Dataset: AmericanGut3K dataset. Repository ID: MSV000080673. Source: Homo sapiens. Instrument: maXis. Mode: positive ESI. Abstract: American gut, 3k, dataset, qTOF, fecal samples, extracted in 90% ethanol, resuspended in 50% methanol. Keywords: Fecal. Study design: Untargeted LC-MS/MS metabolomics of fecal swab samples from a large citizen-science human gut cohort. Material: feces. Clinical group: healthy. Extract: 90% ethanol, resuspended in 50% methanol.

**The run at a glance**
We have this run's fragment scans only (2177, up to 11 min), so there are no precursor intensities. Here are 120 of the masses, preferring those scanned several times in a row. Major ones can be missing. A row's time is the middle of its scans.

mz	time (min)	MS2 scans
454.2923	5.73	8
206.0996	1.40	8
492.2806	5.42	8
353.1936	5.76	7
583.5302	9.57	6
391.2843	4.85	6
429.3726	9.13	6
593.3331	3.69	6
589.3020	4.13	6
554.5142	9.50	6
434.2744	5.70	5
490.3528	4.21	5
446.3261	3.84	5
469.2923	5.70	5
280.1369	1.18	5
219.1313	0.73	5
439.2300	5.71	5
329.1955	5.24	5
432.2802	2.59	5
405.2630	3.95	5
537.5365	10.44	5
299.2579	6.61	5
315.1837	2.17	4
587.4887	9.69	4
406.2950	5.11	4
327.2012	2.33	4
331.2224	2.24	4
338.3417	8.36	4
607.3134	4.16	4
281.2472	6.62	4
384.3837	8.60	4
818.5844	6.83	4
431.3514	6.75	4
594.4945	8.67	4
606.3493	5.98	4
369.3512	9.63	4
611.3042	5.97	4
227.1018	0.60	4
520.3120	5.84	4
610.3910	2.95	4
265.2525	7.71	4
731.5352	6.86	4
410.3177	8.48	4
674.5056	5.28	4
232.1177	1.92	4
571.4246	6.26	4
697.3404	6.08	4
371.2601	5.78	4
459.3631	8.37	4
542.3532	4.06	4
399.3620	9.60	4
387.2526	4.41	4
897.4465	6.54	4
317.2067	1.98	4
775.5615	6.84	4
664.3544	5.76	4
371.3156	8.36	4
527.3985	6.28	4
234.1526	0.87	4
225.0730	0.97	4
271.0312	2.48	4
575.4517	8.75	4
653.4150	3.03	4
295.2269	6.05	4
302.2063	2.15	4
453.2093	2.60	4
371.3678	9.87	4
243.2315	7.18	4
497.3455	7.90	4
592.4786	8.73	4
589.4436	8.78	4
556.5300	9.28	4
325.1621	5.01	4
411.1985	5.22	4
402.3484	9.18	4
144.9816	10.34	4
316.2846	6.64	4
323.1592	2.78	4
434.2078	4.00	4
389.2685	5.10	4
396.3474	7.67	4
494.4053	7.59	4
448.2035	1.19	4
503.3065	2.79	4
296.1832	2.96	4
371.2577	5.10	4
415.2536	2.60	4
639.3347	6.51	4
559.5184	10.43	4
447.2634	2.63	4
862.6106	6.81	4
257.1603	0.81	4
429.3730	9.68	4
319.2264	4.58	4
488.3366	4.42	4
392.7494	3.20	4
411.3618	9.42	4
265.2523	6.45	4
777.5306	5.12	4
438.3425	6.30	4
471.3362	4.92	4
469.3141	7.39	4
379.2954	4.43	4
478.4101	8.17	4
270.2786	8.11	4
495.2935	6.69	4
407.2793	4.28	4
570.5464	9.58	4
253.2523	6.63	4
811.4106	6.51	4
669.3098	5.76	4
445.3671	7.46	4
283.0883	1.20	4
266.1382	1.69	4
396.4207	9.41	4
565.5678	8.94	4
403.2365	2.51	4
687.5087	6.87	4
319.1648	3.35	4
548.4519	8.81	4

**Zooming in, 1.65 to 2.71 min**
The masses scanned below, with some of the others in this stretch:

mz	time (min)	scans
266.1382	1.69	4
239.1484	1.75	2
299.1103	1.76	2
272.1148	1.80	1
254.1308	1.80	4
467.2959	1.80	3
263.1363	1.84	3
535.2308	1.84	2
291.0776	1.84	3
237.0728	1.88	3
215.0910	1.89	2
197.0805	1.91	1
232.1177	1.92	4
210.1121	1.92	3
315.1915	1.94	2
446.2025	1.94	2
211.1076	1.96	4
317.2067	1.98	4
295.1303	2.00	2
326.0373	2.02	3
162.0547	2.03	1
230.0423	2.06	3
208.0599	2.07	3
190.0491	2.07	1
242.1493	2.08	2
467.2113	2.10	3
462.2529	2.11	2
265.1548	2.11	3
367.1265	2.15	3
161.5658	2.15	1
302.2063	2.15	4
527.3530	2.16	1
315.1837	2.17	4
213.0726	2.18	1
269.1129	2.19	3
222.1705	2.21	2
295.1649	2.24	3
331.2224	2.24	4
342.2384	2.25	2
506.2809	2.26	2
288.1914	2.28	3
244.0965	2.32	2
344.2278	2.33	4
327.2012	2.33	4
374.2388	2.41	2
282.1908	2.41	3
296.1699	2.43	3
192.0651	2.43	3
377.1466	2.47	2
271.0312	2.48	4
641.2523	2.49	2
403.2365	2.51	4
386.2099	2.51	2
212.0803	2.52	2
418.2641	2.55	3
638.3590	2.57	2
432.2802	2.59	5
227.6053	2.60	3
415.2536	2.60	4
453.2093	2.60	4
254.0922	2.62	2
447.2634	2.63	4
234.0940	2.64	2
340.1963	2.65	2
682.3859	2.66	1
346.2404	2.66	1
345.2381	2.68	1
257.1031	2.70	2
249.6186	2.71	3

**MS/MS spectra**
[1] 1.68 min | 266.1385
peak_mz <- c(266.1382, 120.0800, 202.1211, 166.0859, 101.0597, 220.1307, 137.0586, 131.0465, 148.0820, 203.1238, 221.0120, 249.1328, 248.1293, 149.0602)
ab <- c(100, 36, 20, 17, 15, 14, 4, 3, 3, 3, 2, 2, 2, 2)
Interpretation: Best ion formula, uncertain: C14H20NO4+. A better scan would help confirm this.
Fragment ions:
  m/z 101.0597 C5H9O2+
  m/z 120.0800 C8H10N+
  m/z 137.0586 C8H9O2+
  m/z 166.0859 C9H12NO2+
  m/z 202.1211 C13H16NO+ (loss of CH2O2 + H2O)
  m/z 266.1382 precursor

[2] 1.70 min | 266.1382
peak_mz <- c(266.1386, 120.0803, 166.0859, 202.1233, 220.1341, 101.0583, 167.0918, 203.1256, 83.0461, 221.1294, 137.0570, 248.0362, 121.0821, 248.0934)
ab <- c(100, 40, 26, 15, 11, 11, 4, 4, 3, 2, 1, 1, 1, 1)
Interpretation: Best ion formula, uncertain: C14H20NO4+. A better scan would help confirm this.
Fragment ions:
  m/z 101.0583 C5H9O2+
  m/z 120.0803 C8H10N+
  m/z 166.0859 C9H12NO2+
  m/z 266.1386 precursor

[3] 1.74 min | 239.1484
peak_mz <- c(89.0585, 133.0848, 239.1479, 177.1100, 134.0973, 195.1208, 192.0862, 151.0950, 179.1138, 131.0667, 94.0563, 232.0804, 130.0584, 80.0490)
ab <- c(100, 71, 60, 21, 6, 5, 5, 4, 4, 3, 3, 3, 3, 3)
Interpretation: [M+H]+ of C10H22O6; a weak lead is pentaethylene glycol, OCCOCCOCCOCCOCCO or something close to it.
Structure candidates for C10H22O6 [M+H]+, most likely first:
  pentaethylene glycol, OCCOCCOCCOCCOCCO: 43%
  not listed: 57%
Fragment ions:
  m/z 89.0585 C4H9O2+
  m/z 133.0848 C6H13O3+
  m/z 151.0950 C6H15O4+ (loss of C4H8O2)
  m/z 195.1208 C8H19O5+ (loss of C2H4O)
  m/z 239.1479 precursor

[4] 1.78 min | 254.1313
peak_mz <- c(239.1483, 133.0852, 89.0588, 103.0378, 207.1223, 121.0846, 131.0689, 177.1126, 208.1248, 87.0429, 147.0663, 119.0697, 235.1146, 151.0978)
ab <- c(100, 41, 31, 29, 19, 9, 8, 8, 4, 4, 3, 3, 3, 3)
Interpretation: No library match. No formula scored well.

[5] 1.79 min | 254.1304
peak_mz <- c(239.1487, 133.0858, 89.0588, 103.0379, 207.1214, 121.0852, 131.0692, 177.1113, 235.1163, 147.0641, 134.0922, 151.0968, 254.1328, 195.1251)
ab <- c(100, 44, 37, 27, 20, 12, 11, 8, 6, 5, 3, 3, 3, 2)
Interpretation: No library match. No formula scored well.

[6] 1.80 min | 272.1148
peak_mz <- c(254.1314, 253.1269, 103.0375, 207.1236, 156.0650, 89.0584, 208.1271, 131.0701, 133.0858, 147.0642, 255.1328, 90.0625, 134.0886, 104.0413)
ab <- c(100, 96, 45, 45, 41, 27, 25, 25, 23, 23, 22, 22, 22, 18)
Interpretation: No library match. No formula scored well. By mass alone: 133.0858 C6H13O3+, 89.0584 C4H9O2+. Commonly read as 133.0858 (polyethylene glycol unit), 89.0584 (polyethylene glycol unit), though other structures fit.

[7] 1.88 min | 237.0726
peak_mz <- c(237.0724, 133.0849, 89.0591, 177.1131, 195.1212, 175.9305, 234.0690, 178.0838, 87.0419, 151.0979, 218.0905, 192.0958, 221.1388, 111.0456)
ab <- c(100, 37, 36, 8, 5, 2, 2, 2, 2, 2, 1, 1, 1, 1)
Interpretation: C10H14NaO5+; most likely C10H14O5 as [M+Na]+. No structure assigned. This ion alone may not settle the call.
Fragment ions:
  m/z 89.0591 C4H9O2+
  m/z 133.0849 C6H13O3+
  m/z 237.0724 precursor

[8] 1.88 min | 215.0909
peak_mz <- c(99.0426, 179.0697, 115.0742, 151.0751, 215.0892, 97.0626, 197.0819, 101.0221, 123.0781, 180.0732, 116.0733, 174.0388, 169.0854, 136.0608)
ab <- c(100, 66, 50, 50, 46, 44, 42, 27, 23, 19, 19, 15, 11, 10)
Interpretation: Appears at about the same time as scan 7, and together they fit one molecule, C10H14O5, as [M+Na]+ there and [M+H]+ here. That would make the ion C10H15O5+.
Fragment ions:
  m/z 99.0426 C5H7O2+
  m/z 101.0221 C4H5O3+
  m/z 115.0742 C6H11O2+
  m/z 151.0751 C9H11O2+ (loss of CH2O2 + H2O)
  m/z 169.0854 C9H13O3+ (loss of CH2O2)
  m/z 179.0697 C10H11O3+ (loss of 2 H2O)
  m/z 215.0892 precursor

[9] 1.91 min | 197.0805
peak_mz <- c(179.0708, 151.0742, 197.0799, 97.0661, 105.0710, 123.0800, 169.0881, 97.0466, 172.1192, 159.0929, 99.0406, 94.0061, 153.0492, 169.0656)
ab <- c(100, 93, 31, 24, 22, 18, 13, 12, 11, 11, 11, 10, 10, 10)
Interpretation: The ion is C10H13O4+.

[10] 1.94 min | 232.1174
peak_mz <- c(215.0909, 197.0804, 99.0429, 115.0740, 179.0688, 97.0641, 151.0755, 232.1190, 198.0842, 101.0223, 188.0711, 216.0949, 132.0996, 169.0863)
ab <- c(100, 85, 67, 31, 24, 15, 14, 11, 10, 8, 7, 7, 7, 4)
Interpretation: Elutes with scan 7, and the two masses fit one molecule, C10H14O5, as [M+Na]+ there and [M+NH4]+ here. The ion is then C10H18NO5+.
Fragment ions:
  m/z 97.0641 C6H9O+
  m/z 99.0429 C5H7O2+
  m/z 101.0223 C4H5O3+
  m/z 115.0740 C6H11O2+
  m/z 151.0755 C9H11O2+
  m/z 179.0688 C10H11O3+ (loss of 2 H2O + NH3)
  m/z 197.0804 C10H13O4+ (loss of H2O + NH3)
  m/z 215.0909 C10H15O5+ (loss of NH3)
  m/z 232.1190 precursor

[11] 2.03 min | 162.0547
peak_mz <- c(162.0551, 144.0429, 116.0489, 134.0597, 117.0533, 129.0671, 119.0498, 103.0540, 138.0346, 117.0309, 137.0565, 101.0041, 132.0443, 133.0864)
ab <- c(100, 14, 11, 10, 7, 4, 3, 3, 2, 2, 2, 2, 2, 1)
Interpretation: The ion is C9H8NO2+. Possibly formed in the source.
Fragment ions:
  m/z 103.0540 C8H7+ (loss of CHNO2)
  m/z 116.0489 C8H6N+ (loss of CH2O2)
  m/z 132.0443 C8H6NO+ (loss of CH2O)
  m/z 134.0597 C8H8NO+ (loss of CO)
  m/z 144.0429 C9H6NO+ (loss of H2O)
  m/z 162.0551 precursor

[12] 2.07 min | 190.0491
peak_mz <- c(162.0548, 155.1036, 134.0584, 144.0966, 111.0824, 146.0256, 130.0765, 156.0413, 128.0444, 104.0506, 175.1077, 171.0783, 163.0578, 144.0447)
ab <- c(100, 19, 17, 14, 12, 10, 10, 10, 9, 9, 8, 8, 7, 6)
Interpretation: C10H8NO3+; most likely C10H7NO3 as [M+H]+. No structure assigned.
Fragment ions:
  m/z 162.0548 C9H8NO2+ (loss of CO)

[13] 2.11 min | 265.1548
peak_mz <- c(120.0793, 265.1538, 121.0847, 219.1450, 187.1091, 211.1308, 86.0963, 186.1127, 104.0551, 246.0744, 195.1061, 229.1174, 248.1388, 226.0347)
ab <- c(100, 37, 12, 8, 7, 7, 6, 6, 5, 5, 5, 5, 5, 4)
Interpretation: C14H21N2O3+; most likely C14H20N2O3 as [M+H]+. No structure assigned.
Structure candidates for C14H20N2O3 [M+H]+, most likely first:
  Phenylalanylvaline, CC(C)C(NC(=O)C(N)Cc1ccccc1)C(=O)O: 22%
  not listed: 78%
Fragment ions:
  m/z 86.0963 C5H12N+
  m/z 120.0793 C8H10N+
  m/z 186.1127 C9H16NO3+ (loss of C5H5N)
  m/z 211.1308 C12H19O3+ (loss of C2H2N2)
  m/z 265.1538 precursor

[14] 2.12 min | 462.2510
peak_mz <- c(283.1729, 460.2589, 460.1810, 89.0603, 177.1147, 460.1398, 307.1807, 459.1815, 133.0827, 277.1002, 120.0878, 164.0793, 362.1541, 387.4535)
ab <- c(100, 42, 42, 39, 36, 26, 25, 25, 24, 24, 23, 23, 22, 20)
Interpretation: Best ion formula, uncertain: C18H40NO12+. A better scan would help confirm this.

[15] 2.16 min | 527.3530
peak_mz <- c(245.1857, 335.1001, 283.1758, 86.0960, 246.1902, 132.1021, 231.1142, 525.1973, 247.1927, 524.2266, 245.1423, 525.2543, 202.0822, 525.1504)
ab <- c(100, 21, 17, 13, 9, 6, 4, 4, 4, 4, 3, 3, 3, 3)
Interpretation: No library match. No formula scored well. By mass alone: 132.1021 C6H14NO2+, 86.0960 C5H12N+.

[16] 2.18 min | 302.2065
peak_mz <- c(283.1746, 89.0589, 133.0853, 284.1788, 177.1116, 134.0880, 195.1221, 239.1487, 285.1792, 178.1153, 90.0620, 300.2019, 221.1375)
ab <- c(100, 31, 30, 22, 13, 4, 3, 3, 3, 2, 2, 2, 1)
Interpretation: Probably not a sample metabolite as such: magnesium adduct ion, MgC16H31O2Na+.

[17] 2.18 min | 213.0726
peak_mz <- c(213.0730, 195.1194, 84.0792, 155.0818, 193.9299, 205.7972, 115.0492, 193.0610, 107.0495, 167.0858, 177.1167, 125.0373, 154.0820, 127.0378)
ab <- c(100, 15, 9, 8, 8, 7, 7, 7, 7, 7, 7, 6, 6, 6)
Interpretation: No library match. No formula scored well.

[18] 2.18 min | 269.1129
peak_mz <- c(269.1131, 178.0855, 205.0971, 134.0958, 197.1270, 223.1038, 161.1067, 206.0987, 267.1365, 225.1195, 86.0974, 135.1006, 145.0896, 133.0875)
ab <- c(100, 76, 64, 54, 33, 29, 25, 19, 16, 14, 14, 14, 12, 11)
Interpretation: C12H17N2O5+; most likely C12H16N2O5 as [M+H]+. No structure assigned.
Fragment ions:
  m/z 133.0875 C9H11N+•
  m/z 134.0958 C9H12N+
  m/z 161.1067 C10H13N2+
  m/z 178.0855 C10H12NO2+ (loss of C2H5NO3)
  m/z 197.1270 C10H17N2O2+ (loss of C2O3)
  m/z 205.0971 C11H13N2O2+ (loss of CH2O2 + H2O)
  m/z 269.1131 precursor

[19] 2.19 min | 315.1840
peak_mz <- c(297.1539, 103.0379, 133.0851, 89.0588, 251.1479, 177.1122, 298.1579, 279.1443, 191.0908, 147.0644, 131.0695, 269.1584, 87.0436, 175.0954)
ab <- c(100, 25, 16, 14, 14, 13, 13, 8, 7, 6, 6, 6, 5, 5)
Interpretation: Probably not a sample metabolite as such: magnesium adduct ion, MgC15H31O3S+.

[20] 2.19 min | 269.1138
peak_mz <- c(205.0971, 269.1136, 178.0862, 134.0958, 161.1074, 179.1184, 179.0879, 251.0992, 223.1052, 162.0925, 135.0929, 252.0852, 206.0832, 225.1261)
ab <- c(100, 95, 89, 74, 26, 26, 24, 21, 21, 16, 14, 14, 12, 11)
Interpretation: Best ion formula, uncertain: C12H17N2O5+. A better scan would help confirm this.
Fragment ions:
  m/z 134.0958 C9H12N+
  m/z 161.1074 C10H13N2+
  m/z 178.0862 C10H12NO2+ (loss of C2H5NO3)
  m/z 205.0971 C11H13N2O2+ (loss of CH2O2 + H2O)
  m/z 252.0852 C12H14NO5+ (loss of NH3)
  m/z 269.1136 precursor

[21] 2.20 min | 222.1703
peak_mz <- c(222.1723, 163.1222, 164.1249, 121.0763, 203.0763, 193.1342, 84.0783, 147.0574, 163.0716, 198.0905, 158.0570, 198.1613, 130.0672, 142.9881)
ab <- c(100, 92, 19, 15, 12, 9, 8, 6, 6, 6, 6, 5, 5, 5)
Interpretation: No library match. No formula scored well. By mass alone: 163.1222 C10H15N2+.

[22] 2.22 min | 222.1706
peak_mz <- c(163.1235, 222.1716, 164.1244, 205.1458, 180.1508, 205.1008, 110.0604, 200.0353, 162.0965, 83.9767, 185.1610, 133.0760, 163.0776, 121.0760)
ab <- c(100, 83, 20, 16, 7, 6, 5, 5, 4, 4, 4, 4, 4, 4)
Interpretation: Best ion formula, uncertain: C11H20N5+. The call may need more than this one scan.

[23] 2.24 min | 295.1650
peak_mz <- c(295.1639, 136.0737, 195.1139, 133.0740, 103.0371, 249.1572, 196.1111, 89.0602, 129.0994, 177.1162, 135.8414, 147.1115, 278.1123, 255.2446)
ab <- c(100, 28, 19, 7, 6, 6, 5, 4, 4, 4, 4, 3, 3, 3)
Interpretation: C15H23N2O4+; most likely C15H22N2O4 as [M+H]+. No structure assigned.

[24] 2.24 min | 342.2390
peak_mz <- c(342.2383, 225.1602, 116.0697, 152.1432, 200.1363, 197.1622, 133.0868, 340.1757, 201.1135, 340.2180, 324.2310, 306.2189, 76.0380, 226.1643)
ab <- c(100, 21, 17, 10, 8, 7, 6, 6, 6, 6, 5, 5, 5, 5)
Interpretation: Best ion formula, uncertain: C17H32N3O4+.

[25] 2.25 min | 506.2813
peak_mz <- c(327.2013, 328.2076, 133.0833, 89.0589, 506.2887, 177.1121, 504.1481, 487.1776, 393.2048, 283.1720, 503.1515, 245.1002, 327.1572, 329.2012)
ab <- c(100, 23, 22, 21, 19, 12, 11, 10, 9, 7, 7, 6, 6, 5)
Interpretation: C20H44NO13+; most likely C20H40O13 as [M+NH4]+. No structure assigned. A better scan would help confirm this.
Structure candidates for C20H40O13 [M+NH4]+, most likely first:
  OCCOCCOCCOCCOCCOCCOCCOC1OC(CO)C(O)C(O)C1O (in silico): 16%
  not listed: 84%
Fragment ions:
  m/z 89.0589 C4H9O2+
  m/z 177.1121 C8H17O4+
  m/z 245.1002 C11H17O6+
  m/z 327.2013 C14H31O8+

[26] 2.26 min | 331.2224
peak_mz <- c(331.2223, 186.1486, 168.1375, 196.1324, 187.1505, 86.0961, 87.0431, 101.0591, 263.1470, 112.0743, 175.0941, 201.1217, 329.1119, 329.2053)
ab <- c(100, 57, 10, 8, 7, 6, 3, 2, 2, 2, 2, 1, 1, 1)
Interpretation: C16H31N2O5+; most likely C16H30N2O5 as [M+H]+. No structure assigned.
Fragment ions:
  m/z 86.0961 C5H12N+
  m/z 87.0431 C4H7O2+
  m/z 168.1375 C10H18NO+
  m/z 186.1486 C10H20NO2+
  m/z 196.1324 C11H18NO2+
  m/z 331.2223 precursor

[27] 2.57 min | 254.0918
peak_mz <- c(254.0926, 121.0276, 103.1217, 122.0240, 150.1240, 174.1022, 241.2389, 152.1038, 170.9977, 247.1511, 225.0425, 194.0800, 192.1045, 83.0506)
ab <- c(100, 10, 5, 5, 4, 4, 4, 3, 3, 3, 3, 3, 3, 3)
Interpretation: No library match. No formula scored well. By mass alone: 103.1217 C5H15N2+.

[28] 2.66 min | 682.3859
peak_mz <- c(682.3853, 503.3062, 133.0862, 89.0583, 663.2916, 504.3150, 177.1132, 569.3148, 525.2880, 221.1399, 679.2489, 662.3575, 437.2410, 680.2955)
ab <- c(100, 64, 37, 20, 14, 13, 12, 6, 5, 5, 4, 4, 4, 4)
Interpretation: The ion is C28H60NO17+. Class: Organooxygen compounds.
Fragment ions:
  m/z 89.0583 C4H9O2+
  m/z 133.0862 C6H13O3+
  m/z 177.1132 C11H15NO+•
  m/z 504.3150 C25H46NO9+
  m/z 569.3148 C26H49O13+
  m/z 682.3853 precursor

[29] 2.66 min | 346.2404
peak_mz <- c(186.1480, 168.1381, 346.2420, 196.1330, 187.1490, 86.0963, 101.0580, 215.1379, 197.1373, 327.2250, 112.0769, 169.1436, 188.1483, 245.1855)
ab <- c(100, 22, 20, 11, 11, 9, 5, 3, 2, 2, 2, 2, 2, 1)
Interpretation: C17H33N2O5+; most likely C17H32N2O5 as [M+H]+. No structure assigned. Class: Carboxylic acids and derivatives. The selected precursor is its M+1 isotope peak.

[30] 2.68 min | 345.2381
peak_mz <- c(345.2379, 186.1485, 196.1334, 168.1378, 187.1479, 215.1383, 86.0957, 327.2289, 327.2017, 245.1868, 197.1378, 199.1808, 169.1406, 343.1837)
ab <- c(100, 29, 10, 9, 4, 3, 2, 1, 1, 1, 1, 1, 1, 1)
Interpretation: C17H33N2O5+; most likely C17H32N2O5 as [M+H]+. No structure assigned.
Fragment ions:
  m/z 86.0957 C5H12N+
  m/z 168.1378 C10H18NO+
  m/z 186.1485 C10H20NO2+
  m/z 187.1479 C14H19+
  m/z 196.1334 C11H18NO2+
  m/z 215.1383 C10H19N2O3+
  m/z 345.2379 precursor

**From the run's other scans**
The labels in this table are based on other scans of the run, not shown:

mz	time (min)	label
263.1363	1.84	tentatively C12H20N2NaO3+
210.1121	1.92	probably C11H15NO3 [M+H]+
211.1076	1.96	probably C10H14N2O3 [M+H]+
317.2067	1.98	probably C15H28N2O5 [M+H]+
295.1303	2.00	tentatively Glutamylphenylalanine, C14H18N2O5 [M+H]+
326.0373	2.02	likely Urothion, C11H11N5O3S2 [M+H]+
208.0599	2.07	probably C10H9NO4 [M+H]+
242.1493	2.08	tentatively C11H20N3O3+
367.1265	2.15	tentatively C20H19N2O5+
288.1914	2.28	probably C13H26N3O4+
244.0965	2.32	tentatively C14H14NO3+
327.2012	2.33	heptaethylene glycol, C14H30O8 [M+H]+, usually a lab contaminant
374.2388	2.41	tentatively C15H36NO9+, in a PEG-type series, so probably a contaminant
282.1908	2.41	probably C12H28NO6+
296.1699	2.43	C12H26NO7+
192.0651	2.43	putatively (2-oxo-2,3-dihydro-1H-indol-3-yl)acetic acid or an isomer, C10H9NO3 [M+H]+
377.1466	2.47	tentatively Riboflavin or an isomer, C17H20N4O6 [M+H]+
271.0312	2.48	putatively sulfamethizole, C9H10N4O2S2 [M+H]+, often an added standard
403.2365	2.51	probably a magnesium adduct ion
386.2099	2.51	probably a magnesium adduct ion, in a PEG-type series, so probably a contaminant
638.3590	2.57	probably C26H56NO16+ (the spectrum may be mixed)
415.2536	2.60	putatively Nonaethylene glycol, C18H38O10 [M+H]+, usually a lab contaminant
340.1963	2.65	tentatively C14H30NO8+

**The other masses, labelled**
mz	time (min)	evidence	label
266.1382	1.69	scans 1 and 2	tentatively C14H20NO4+
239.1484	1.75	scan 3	tentatively pentaethylene glycol or an isomer, C10H22O6 [M+H]+, usually a lab contaminant
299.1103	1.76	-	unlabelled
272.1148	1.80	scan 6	unlabelled
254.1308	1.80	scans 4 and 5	unlabelled
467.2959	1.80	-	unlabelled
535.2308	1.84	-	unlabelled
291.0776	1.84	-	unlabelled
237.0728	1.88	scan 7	probably C10H14O5 [M+Na]+
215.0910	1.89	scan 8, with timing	probably [M+H]+ of the molecule that gives 237.0728 (C10H14O5)
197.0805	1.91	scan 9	probably C10H13O4+
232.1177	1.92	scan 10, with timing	probably [M+NH4]+ of the molecule that gives 237.0728 (C10H14O5)
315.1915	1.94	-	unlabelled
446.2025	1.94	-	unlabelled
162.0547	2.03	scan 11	C9H8NO2+
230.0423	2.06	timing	probably [M+Na]+ of the molecule that gives 208.0599 (C10H9NO4)
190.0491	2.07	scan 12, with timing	probably [M+H-H2O]+ of the molecule that gives 208.0599 (C10H9NO4)
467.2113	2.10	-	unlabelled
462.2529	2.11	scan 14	tentatively C18H40NO12+
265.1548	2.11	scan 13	probably C14H20N2O3 [M+H]+
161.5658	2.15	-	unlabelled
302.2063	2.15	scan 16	probably a magnesium adduct ion
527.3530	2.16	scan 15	unlabelled
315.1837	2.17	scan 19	probably a magnesium adduct ion
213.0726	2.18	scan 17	unlabelled
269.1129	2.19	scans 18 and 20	probably C12H16N2O5 [M+H]+
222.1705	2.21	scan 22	tentatively C11H20N5+
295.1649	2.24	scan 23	probably C15H22N2O4 [M+H]+
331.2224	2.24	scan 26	probably C16H30N2O5 [M+H]+
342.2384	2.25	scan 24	tentatively C17H32N3O4+
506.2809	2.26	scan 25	probably C20H40O13 [M+NH4]+
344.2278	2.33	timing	probably [M+NH4]+ of the molecule that gives 327.2012 (heptaethylene glycol), usually a lab contaminant
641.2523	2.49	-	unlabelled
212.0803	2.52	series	likely an ethoxylated polymer, one of a series with steps of C2H4O
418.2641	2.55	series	likely an ethoxylated polymer, one of a series with steps of C2H4O
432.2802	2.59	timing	probably [M+NH4]+ of the molecule that gives 415.2536 (putatively Nonaethylene glycol), usually a lab contaminant
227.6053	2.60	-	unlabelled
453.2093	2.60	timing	probably [M+K]+ of the molecule that gives 415.2536 (putatively Nonaethylene glycol), usually a lab contaminant
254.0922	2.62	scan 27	unlabelled
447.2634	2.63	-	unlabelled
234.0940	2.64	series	likely an ethoxylated polymer, one of a series with steps of C2H4O
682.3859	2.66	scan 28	C28H60NO17+
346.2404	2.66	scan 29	perhaps an isotope peak of C17H33N2O5+
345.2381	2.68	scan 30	probably C17H32N2O5 [M+H]+
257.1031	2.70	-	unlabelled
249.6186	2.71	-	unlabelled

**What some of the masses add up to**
- At 1.88 min, 3 masses probably come from one molecule, C10H14O5: 237.0728 [M+Na]+, 215.0910 [M+H]+ and 232.1177 [M+NH4]+.
- At 2.07 min, 3 masses probably come from one molecule, C10H9NO4: 208.0599 [M+H]+, 230.0423 [M+Na]+ and 190.0491 [M+H-H2O]+.
- At 2.33 min, 2 masses probably come from one molecule, heptaethylene glycol (C14H30O8), usually a lab contaminant: 327.2012 [M+H]+ and 344.2278 [M+NH4]+.
- At 2.60 min, 3 masses probably come from one molecule, putatively Nonaethylene glycol (C18H38O10), usually a lab contaminant: 415.2536 [M+H]+, 432.2802 [M+NH4]+ and 453.2093 [M+K]+.